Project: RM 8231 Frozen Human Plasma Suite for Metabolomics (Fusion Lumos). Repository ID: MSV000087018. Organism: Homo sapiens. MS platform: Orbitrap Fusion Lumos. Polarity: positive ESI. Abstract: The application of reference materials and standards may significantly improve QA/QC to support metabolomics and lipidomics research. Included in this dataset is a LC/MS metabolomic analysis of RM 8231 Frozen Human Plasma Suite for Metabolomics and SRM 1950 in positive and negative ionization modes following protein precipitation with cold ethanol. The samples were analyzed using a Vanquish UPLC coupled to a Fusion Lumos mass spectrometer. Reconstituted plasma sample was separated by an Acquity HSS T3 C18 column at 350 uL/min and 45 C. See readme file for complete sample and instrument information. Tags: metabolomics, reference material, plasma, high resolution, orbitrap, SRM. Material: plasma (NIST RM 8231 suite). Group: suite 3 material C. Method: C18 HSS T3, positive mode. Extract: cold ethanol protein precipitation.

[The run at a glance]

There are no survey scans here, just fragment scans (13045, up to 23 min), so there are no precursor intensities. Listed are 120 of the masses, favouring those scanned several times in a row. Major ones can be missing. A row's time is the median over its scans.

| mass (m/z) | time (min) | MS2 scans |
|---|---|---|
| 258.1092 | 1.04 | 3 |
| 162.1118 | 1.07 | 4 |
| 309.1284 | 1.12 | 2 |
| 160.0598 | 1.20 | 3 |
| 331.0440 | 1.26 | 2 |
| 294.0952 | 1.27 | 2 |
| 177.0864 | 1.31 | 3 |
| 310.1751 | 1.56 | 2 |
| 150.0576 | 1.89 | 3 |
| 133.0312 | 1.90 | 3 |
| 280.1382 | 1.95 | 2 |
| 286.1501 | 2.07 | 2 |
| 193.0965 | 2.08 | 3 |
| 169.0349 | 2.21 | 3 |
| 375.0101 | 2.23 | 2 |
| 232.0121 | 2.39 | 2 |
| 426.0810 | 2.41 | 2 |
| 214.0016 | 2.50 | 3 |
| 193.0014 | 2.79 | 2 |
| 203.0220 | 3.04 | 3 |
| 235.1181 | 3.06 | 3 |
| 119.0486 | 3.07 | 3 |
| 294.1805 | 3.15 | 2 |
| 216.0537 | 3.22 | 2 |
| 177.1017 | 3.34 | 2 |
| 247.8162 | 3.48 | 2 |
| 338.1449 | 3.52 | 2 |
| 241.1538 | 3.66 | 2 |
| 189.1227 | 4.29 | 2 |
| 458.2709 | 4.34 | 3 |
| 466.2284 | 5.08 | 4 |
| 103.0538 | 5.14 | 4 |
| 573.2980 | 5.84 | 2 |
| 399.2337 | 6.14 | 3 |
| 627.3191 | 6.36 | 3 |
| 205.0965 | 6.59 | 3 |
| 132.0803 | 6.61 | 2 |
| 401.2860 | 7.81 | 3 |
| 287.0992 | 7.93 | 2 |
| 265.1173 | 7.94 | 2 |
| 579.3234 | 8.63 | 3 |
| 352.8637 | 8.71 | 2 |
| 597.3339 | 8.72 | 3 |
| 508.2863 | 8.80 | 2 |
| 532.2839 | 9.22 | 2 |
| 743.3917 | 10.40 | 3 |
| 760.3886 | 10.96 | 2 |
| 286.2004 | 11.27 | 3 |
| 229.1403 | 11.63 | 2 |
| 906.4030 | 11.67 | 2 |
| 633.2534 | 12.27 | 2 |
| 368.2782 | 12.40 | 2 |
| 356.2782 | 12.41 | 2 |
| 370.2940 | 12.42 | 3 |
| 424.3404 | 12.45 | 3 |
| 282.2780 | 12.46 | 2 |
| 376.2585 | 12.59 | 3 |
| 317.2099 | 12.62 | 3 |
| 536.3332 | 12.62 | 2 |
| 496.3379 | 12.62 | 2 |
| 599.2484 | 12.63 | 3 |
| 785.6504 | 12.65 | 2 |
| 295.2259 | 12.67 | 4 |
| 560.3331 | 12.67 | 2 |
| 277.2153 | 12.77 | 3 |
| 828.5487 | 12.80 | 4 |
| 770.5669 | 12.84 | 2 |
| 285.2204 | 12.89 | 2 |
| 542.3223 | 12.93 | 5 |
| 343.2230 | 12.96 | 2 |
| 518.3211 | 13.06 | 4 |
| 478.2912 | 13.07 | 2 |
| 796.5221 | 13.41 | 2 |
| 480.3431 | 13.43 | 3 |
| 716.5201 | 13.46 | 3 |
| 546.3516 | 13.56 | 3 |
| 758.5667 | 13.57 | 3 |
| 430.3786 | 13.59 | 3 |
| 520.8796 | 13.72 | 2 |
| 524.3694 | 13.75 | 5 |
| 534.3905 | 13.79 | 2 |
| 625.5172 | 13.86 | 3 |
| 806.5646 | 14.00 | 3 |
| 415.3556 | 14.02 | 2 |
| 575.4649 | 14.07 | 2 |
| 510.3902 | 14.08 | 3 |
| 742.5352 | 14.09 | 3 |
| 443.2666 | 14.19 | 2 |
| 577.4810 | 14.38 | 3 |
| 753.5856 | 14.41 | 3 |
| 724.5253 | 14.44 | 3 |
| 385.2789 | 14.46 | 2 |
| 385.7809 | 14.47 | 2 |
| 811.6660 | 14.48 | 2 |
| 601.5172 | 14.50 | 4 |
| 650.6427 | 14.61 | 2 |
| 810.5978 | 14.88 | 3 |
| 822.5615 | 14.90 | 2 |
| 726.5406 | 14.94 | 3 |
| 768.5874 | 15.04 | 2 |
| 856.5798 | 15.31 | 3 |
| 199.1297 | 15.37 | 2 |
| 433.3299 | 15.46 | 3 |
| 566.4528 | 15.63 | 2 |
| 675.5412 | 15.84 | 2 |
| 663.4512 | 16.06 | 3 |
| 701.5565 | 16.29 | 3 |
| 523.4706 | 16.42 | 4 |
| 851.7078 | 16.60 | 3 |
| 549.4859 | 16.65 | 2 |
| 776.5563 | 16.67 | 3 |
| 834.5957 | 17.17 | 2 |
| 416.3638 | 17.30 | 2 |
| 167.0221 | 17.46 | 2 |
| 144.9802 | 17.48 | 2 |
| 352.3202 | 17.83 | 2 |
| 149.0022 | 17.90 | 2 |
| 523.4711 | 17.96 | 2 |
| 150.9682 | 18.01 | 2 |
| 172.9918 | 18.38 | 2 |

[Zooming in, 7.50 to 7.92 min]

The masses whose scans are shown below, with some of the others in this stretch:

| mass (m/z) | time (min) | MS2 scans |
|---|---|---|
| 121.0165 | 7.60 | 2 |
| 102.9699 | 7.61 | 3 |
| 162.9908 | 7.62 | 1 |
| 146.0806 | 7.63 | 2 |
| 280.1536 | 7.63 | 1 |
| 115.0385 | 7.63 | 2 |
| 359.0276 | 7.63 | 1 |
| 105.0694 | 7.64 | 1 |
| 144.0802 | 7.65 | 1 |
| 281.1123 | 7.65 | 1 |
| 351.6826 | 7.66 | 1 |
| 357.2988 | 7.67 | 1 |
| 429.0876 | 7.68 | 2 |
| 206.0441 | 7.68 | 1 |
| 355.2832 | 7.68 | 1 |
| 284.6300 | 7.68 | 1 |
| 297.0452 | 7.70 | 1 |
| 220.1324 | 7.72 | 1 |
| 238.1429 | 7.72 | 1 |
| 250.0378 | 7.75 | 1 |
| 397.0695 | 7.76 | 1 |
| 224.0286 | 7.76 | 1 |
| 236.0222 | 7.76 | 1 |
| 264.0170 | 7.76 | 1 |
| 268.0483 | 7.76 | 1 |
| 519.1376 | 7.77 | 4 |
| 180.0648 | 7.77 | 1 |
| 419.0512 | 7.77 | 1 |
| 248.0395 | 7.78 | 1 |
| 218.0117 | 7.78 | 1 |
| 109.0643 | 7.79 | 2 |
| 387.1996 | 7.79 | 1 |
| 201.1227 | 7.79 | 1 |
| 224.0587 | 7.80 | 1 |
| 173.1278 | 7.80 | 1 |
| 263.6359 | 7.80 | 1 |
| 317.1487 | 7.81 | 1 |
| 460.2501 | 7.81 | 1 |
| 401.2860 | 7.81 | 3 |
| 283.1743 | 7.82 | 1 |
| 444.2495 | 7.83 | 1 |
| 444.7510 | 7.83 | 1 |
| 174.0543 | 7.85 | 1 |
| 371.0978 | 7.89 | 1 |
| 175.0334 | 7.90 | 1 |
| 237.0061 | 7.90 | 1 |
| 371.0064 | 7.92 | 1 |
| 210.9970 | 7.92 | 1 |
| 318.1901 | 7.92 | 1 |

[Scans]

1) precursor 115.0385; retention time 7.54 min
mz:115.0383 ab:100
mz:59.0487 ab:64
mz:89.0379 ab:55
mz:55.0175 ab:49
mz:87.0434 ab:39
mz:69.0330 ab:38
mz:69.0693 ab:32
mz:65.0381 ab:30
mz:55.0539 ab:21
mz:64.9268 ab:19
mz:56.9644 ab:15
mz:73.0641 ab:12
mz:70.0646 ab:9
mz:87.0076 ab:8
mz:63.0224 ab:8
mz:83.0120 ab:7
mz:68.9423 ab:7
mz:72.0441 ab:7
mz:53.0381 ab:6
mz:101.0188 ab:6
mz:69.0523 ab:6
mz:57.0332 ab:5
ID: Precursor loses CO to 87.0434, C2H4 to 87.0076, CH2O2 to 69.0330, C2H4O2 to 55.0175. Fragments with one fitting formula: 87.0434 C4H7O2+, 87.0076 C3H3O3+, 83.0120 C4H3O2+, 69.0330 C4H5O+, 65.0381 C5H5+, 63.0224 C5H3+, 59.0487 C3H7O+, 57.0332 C3H5O+, 55.0539 C4H7+, 55.0175 C3H3O+, 53.0381 C4H5+.

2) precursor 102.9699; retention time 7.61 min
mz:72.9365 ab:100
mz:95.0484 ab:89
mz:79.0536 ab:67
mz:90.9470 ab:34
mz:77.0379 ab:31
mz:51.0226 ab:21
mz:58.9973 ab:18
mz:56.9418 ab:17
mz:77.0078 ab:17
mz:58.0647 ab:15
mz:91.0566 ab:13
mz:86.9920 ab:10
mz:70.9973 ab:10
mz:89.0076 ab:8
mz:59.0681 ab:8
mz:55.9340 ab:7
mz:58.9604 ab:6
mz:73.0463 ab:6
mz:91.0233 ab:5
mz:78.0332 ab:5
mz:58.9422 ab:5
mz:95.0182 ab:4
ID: No confident match or formula.

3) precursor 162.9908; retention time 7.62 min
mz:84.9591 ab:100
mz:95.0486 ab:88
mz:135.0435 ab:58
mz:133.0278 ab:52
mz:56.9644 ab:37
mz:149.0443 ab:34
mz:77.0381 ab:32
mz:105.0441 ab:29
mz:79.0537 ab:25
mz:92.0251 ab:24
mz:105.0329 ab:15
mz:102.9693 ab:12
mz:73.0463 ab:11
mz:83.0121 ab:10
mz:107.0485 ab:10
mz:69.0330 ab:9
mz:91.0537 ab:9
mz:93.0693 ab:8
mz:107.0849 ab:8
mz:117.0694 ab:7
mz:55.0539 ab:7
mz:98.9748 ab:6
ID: Reads as calcium adduct ion (CaC3H7O5+). (p = 0.51)

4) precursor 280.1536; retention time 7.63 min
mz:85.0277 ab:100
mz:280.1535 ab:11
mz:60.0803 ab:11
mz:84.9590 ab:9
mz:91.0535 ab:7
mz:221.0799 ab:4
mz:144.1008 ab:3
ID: C15H22NO4, seen as [M]+. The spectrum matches Phenylacetyl-carnitine, C[N+](C)(C)CC(CC(=O)O)OC(=O)Cc1ccccc1 (MSI level 2).
Peaks: 60.0803: C3H10N+ protonated trimethylamine; 85.0277: C4H5O2+ acylcarnitine marker; 91.0535: C7H7+ benzyl/tropylium; 144.1008: C7H14NO2+; 221.0799: C12H13O4+ (piece *CC(CC(=O)O)OC(=O)Cc1ccccc1); 280.1535: C15H22NO4+ (precursor)

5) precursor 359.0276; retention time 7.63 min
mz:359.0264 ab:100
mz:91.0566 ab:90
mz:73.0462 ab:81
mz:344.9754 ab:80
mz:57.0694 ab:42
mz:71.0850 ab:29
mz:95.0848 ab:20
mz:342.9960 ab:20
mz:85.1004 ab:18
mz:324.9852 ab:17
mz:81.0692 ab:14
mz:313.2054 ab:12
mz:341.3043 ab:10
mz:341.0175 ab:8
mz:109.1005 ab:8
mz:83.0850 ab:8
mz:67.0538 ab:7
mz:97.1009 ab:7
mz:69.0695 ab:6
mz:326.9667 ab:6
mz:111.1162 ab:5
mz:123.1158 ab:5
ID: Fragments with one fitting formula: 123.1158 C9H15+, 111.1162 C8H15+, 109.1005 C8H13+, 97.1009 C7H13+, 95.0848 C7H11+, 85.1004 C6H13+, 83.0850 C6H11+, 81.0692 C6H9+, 71.0850 C5H11+, 69.0695 C5H9+, 67.0538 C5H7+, 57.0694 C4H9+.

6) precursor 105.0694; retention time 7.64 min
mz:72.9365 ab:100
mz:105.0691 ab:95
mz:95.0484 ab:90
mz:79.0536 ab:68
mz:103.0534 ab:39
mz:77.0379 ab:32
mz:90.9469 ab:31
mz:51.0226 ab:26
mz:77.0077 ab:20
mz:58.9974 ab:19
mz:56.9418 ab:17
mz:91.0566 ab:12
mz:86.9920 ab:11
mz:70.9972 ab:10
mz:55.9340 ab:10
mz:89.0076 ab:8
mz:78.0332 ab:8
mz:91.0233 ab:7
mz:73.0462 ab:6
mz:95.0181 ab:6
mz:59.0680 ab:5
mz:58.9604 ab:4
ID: Best ion formula, uncertain: C8H9+.

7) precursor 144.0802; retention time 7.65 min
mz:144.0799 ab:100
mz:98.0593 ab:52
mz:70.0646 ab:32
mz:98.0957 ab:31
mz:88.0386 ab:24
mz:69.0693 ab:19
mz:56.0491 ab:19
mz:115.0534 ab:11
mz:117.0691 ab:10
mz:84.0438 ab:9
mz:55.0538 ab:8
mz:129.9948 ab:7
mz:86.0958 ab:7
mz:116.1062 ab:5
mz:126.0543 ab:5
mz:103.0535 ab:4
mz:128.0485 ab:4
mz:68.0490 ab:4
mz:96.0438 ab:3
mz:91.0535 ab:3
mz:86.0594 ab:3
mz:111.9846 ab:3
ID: Best ion formula, uncertain: C10H10N+. This spectrum alone may not be enough to confirm it.

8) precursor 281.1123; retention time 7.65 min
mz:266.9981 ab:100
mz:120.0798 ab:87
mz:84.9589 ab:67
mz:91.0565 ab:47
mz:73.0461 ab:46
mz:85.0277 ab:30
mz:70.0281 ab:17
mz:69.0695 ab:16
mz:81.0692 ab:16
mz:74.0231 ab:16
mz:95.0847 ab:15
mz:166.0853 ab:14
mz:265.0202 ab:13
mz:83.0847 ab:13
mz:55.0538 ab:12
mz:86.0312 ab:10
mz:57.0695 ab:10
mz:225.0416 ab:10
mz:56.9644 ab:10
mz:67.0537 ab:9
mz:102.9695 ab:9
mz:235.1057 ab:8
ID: Likely formula C13H16N2O5 ([M+H]+, ion C13H17N2O5+). Much of the strong signal is not assigned to this ion.

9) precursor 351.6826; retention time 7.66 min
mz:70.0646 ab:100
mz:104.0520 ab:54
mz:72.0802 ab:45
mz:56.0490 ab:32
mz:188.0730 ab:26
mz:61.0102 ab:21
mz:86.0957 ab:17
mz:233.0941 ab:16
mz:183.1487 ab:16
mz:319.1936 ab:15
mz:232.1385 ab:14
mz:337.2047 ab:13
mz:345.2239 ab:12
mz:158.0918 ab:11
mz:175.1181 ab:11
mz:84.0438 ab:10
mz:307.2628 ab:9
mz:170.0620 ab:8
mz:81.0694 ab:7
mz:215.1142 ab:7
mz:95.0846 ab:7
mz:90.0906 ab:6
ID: Fragments with one fitting formula: 95.0846 C7H11+, 90.0906 C4H12NO+, 86.0957 C5H12N+, 84.0438 C4H6NO+, 81.0694 C6H9+, 72.0802 C4H10N+, 70.0646 C4H8N+, 56.0490 C3H6N+. Often a marker: 86.0957 (leucine or isoleucine immonium), 70.0646 (proline immonium); isomers are possible.

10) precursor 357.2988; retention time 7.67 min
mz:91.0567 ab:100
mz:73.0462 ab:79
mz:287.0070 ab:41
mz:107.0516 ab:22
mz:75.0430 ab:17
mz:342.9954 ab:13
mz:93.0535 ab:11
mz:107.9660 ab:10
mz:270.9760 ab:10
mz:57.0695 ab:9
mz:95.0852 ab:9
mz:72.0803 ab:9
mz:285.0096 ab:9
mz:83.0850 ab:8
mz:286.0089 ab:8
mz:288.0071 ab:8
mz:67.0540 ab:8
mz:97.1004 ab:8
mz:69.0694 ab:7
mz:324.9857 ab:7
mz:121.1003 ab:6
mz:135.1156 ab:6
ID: Best ion formula, uncertain: C21H41O4+. Much of the strong signal is not assigned to this ion.

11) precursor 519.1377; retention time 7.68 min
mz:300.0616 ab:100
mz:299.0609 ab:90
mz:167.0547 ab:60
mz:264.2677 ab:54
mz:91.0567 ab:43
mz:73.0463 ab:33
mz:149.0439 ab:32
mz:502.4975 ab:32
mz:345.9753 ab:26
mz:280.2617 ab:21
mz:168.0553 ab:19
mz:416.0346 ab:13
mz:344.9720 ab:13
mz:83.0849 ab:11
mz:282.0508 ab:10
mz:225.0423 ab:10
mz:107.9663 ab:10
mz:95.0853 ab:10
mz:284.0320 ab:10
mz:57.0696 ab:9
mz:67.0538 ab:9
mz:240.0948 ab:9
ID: Reads as siloxane background ion. This scan alone may not settle the call. (p = 0.93)

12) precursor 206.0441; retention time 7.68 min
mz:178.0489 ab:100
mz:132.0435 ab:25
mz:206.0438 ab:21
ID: Likely xanthurenic acid, O=C(O)c1cc(O)c2cccc(O)c2n1 or a close isomer (C10H7NO4, [M+H]+). (p = 0.81).
Peaks: 132.0435: C8H6NO+ (C2H2O3 lost); 178.0489: C9H8NO3+ (CO lost); 206.0438: C10H8NO4+ (precursor)
Structure candidates for C10H7NO4 [M+H]+, most likely first: xanthurenic acid, O=C(O)c1cc(O)c2cccc(O)c2n1 (48%); 6-hydroxykynurenic acid, O=C(O)c1cc(=O)c2cc(O)ccc2[nH]1 (6%); 5,8-dihydroxyquinoline-3-carboxylic acid, O=C(O)c1cnc2c(O)ccc(O)c2c1 (4%); other (42%)

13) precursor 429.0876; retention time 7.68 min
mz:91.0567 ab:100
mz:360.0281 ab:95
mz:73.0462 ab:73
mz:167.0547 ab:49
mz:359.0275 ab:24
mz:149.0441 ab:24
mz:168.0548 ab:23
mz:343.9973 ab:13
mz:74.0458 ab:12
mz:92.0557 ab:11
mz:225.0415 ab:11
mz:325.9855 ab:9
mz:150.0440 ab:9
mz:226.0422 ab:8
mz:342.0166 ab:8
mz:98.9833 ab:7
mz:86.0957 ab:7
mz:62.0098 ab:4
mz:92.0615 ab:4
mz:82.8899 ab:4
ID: Reads as siloxane background ion. This scan alone may not settle the call. (p = 0.93)

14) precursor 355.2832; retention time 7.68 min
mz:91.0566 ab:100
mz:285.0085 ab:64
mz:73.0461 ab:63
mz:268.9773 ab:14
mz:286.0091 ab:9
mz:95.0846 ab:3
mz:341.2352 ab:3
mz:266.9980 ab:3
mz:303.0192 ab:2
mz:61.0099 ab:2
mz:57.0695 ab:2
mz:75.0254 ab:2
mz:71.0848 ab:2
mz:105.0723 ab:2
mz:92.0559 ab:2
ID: Reads as siloxane background ion. (p = 0.95)

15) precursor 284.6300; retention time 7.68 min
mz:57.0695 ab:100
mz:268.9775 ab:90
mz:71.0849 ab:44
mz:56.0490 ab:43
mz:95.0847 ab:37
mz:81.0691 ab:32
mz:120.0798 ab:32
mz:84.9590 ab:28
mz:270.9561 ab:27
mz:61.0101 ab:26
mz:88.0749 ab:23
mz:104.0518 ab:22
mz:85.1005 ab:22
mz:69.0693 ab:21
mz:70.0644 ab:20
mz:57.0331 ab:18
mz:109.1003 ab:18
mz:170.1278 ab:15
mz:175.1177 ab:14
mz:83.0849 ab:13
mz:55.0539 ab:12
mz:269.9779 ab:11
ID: Fragments with one fitting formula: 83.0849 C6H11+, 81.0691 C6H9+, 71.0849 C5H11+, 70.0644 C4H8N+, 69.0693 C5H9+, 57.0695 C4H9+, 57.0331 C3H5O+, 56.0490 C3H6N+, 55.0539 C4H7+. Often a marker: 70.0644 (proline immonium); isomers are possible.

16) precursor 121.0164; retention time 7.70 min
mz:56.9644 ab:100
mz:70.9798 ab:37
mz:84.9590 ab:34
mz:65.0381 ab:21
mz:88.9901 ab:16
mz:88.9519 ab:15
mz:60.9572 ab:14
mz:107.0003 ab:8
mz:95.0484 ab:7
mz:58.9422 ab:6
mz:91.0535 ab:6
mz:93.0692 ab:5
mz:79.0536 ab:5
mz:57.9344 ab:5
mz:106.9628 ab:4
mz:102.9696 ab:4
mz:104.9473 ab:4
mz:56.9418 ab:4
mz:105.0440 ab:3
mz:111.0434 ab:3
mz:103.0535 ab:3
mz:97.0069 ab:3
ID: Reads as calcium adduct ion (CaC2H9O3+). (p = 0.84)

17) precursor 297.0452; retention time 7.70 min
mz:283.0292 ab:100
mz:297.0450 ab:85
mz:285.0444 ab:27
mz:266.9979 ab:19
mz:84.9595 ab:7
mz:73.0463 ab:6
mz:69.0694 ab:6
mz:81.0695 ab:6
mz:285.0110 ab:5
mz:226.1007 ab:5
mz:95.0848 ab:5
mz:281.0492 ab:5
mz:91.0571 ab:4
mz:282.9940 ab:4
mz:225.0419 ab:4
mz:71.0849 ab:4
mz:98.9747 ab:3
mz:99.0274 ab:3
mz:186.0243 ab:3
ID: Candidate ion formulas, none certain: C10H17O6S2+, score 0.68; C13H14ClN2O2S+, score 0.21. Top candidate: [M+H]+ of C10H16O6S2. Assuming C10H17O6S2+: assigned product ions: 283.0292 C9H15O6S2+, 266.9979 C8H11O6S2+, 225.0419 C7H13O6S+, 95.0848 C7H11+, 91.0571 C4H11S+, 81.0695 C6H9+, 69.0694 C5H9+.

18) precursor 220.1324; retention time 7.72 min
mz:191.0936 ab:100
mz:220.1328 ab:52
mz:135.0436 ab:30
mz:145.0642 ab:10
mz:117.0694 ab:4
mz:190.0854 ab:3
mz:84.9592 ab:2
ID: Composition C13H18NO2+; not identified further. (p = 1.00). Class: Benzodioxoles.
Peaks: 117.0694: C9H9+; 135.0436: C8H7O2+ (C5H11N lost); 145.0642: C10H9O+ (C3H9NO lost); 191.0936: C11H13NO2+•; 220.1328: C13H18NO2+ (precursor)

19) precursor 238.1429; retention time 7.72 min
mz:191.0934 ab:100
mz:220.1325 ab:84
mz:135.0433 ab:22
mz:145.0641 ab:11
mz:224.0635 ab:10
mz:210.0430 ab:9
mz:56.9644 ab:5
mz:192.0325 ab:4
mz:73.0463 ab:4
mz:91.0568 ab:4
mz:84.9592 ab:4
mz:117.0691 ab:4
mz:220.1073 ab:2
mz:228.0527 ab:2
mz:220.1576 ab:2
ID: Likely formula C13H19NO3 ([M+H]+, ion C13H20NO3+). (p = 1.00). Class: Benzodioxoles.
Peaks: 135.0433: C8H7O2+; 145.0641: C10H9O+; 191.0934: C11H13NO2+•; 220.1325: C13H18NO2+ (H2O lost)
Structure candidates for C13H19NO3 [M+H]+, most likely first: 1-(1,3-benzodioxol-5-yl)-2-(ethylamino)butan-1-ol, CCNC(CC)C(O)c1ccc2c(c1)OCO2 (in silico) (17%); other (83%)

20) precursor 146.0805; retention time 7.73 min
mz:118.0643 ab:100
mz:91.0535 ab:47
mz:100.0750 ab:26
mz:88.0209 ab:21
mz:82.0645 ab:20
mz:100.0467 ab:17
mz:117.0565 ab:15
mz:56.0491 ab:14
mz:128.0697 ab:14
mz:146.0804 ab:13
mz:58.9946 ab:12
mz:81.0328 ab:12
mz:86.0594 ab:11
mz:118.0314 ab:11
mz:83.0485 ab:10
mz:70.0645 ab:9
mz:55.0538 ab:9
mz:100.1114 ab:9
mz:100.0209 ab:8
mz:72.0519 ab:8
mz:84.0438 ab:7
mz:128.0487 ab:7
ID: Best ion formula, uncertain: C6H12NO3+. Much of the strong signal is not assigned to this ion.

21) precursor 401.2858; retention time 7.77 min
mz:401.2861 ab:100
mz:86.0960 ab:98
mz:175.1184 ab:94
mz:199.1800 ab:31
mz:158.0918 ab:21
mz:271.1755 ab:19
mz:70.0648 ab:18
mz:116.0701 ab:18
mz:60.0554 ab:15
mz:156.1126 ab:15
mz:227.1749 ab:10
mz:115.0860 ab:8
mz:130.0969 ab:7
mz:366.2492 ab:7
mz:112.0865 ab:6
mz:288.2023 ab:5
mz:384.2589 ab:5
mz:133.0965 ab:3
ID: isoleucylleucylarginine, CCC(C)C(N)C(=O)NC(CC(C)C)C(=O)NC(CCCN=C(N)N)C(=O)O or a close isomer (C18H36N6O4, [M+H]+). (p = 0.98). Class: Polypeptides.
Peaks: 70.0648: C4H8N+; 86.0960: C5H12N+; 112.0865: C5H10N3+; 115.0860: C5H11N2O+; 116.0701: C5H10NO2+; 130.0969: C5H12N3O+; 156.1126: C7H14N3O+; 158.0918: C6H12N3O2+; 175.1184: C6H15N4O2+; 199.1800: C11H23N2O+; 227.1749: C12H23N2O2+; 271.1755: C12H23N4O3+; 384.2589: C18H34N5O4+ (NH3 lost); 401.2861: C18H37N6O4+ (precursor)

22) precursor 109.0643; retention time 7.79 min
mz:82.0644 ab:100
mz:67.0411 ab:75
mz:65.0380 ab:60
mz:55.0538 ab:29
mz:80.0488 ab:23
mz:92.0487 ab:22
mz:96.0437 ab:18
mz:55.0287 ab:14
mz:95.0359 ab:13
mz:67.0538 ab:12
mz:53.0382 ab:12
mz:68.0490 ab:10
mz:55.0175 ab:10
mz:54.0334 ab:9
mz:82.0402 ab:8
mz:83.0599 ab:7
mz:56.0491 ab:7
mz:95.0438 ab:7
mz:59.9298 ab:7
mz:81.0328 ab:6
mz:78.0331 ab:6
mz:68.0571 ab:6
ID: Likely formula C7H8O ([M+H]+, ion C7H9O+). Much of the strong signal is not assigned to this ion.

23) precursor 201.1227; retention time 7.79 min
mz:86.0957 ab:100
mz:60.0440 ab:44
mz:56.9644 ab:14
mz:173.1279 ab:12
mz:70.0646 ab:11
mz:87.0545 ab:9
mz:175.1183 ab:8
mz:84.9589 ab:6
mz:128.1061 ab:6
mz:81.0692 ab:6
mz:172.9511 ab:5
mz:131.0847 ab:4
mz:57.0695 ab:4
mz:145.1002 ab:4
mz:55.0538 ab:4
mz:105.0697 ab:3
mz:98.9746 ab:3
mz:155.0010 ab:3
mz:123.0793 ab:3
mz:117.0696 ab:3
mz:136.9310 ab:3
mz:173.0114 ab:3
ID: Composition C9H17N2O3+; not identified further. (p = 0.96).
Peaks: 60.0440: C2H6NO+; 70.0646: C4H8N+; 81.0692: C6H9+; 86.0957: C5H12N+; 87.0545: C3H7N2O+; 128.1061: C7H14NO+ (C2H3NO2 lost); 173.1279: C8H17N2O2+ (CO lost)
Structure candidates, most likely first: Serylleucine, CC(C)CC(NC(=O)C(N)CO)C(=O)O as [M+H-H2O]+ (18%); CC(C)CC1N=C(O)C(CO)N=C1O as [M+H]+ (12%); Cyclo-(Ile-Ser), CCC(C)C1NC(=O)C(CO)NC1=O as [M+H]+ (3%); other (67%)

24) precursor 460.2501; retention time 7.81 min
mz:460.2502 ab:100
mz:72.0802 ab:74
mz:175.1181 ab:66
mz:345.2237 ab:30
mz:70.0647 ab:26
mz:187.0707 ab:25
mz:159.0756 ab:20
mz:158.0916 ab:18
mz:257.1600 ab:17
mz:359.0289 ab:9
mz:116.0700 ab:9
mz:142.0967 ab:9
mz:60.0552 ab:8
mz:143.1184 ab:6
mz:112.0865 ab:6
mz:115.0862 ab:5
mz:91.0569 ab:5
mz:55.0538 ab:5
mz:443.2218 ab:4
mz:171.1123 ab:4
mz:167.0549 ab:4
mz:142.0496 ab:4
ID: Likely formula C18H33N7O7 ([M+H]+, ion C18H34N7O7+). (p = 0.98). Class: Polypeptides.
Peaks: 55.0538: C4H7+; 70.0647: C4H8N+; 72.0802: C4H10N+; 112.0865: C5H10N3+; 115.0862: C5H11N2O+; 116.0700: C5H10NO2+; 142.0496: C6H8NO3+; 142.0967: C6H12N3O+; 158.0916: C6H12N3O2+; 159.0756: C6H11N2O3+; 167.0549: C6H7N4O2+; 171.1123: C8H15N2O2+; 175.1181: C6H15N4O2+; 257.1600: C11H21N4O3+; 443.2218: C18H31N6O7+ (NH3 lost); 460.2502: C18H34N7O7+ (precursor)
Structure candidates for C18H33N7O7 [M+H]+, most likely first: CC(NC(=O)C(N)CC(=O)O)C(=O)NC(C(=O)NC(CCCNC(=N)N)C(=O)O)C(C)C (in silico) (18%); other (82%)

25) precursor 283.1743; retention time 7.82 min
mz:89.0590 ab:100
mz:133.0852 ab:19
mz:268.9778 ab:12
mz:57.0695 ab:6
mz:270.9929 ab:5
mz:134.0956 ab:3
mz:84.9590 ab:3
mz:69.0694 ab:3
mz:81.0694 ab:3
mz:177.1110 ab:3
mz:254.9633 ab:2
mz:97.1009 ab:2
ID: C12H26O7, seen as [M+H]+; assigned to Hexaethylene glycol, OCCOCCOCCOCCOCCOCCO. (p = 0.91). Class: Organooxygen compounds.
Peaks: 57.0695: C4H9+; 89.0590: C4H9O2+ (piece *CCOCCO); 133.0852: C6H13O3+ (piece *CCOCCOCCO)
Structure candidates for C12H26O7 [M+H]+, most likely first: Hexaethylene glycol, OCCOCCOCCOCCOCCOCCO (91%); other (9%)

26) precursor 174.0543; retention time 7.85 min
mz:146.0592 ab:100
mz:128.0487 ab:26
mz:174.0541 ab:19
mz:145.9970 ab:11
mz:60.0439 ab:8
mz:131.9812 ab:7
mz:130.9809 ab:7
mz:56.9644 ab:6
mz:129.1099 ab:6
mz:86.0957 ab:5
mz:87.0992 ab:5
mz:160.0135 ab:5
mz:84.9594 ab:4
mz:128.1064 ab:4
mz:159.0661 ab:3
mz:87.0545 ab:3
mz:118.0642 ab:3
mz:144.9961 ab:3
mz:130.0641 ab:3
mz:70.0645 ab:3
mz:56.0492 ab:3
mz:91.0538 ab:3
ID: Likely formula C10H7NO2 ([M+H]+, ion C10H8NO2+). (p = 0.95).
Peaks: 128.0487: C9H6N+ (CH2O2 lost); 146.0592: C9H8NO+ (CO lost); 174.0541: C10H8NO2+ (precursor)
Structure candidates for C10H7NO2 [M+H]+, most likely first: 2-quinolinecarboxylic acid, O=C(O)c1ccc2ccccc2n1 (37%); other (63%)

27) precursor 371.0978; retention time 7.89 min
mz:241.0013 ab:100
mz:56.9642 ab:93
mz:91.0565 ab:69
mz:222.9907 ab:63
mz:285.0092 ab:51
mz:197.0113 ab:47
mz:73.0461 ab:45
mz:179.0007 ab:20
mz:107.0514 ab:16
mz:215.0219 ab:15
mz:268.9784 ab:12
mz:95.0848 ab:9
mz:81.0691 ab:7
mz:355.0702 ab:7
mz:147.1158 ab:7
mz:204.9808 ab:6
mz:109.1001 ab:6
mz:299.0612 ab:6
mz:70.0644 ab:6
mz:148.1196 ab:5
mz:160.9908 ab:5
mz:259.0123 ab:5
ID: Fragments with one fitting formula: 147.1158 C11H15+, 109.1001 C8H13+, 95.0848 C7H11+, 81.0691 C6H9+, 70.0644 C4H8N+.

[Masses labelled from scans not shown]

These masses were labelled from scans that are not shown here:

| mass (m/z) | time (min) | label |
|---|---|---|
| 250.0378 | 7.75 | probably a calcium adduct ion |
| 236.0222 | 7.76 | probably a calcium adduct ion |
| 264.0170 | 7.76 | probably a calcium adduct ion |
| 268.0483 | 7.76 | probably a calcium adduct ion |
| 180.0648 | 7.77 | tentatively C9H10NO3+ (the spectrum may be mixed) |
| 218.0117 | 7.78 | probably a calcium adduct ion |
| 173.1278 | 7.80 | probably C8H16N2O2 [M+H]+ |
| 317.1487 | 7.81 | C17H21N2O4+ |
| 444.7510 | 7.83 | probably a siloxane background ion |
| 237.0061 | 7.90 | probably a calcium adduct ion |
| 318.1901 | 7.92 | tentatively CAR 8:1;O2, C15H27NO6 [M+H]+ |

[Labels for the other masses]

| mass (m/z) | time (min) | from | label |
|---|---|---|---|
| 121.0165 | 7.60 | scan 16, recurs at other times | probably a calcium adduct ion (perhaps background, or a peak's tail) |
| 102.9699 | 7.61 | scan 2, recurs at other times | no label (perhaps background, or a peak's tail) |
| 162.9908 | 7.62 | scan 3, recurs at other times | probably a calcium adduct ion (perhaps background, or a peak's tail) |
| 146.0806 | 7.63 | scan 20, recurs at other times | tentatively C6H12NO3+ (the spectrum may be mixed) (perhaps background, or a peak's tail) |
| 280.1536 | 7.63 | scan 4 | putatively Phenylacetyl-carnitine, C15H22NO4 [M]+ |
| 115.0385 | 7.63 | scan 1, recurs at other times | no label (perhaps background, or a peak's tail) |
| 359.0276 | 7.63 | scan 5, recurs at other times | no label (perhaps background, or a peak's tail) |
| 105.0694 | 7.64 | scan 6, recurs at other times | tentatively C8H9+ (perhaps background, or a peak's tail) |
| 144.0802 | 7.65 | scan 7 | tentatively C10H10N+ |
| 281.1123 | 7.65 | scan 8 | probably C13H16N2O5 [M+H]+ (the spectrum may be mixed) |
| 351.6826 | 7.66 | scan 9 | no label |
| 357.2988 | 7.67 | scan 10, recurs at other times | tentatively C21H41O4+ (the spectrum may be mixed) (perhaps background, or a peak's tail) |
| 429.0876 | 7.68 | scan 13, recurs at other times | probably a siloxane background ion (perhaps background, or a peak's tail) |
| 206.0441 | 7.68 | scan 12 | likely xanthurenic acid or an isomer, C10H7NO4 [M+H]+ |
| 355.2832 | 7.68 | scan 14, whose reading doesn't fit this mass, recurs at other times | no label (perhaps background, or a peak's tail) |
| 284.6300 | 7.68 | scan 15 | no label |
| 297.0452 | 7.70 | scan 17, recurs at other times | no label (perhaps background, or a peak's tail) |
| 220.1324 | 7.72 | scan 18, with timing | probably [M+H-H2O]+ of the molecule that gives 238.1429 (C13H19NO3) |
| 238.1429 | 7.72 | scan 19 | probably C13H19NO3 [M+H]+ |
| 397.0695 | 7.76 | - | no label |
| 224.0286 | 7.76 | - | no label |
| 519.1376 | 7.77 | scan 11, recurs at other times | probably a siloxane background ion (perhaps background, or a peak's tail) |
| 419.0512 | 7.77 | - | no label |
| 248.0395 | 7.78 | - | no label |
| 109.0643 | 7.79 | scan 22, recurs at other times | probably C7H8O [M+H]+ (the spectrum may be mixed) (perhaps background, or a peak's tail) |
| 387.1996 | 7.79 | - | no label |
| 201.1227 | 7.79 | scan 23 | C9H17N2O3+ |
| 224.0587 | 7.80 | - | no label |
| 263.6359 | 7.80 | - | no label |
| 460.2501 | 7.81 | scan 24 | probably C18H33N7O7 [M+H]+ |
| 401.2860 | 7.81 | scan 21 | isoleucylleucylarginine or an isomer, C18H36N6O4 [M+H]+ |
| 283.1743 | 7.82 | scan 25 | Hexaethylene glycol, C12H26O7 [M+H]+, usually a lab contaminant |
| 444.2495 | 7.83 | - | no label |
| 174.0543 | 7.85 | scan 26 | probably C10H7NO2 [M+H]+ |
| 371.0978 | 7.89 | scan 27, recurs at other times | no label (perhaps background, or a peak's tail) |
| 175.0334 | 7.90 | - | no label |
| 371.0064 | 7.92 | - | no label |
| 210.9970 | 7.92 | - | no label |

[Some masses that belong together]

- At 7.72 min, 2 masses probably come from one molecule, C13H19NO3: 238.1429 [M+H]+ and 220.1324 [M+H-H2O]+.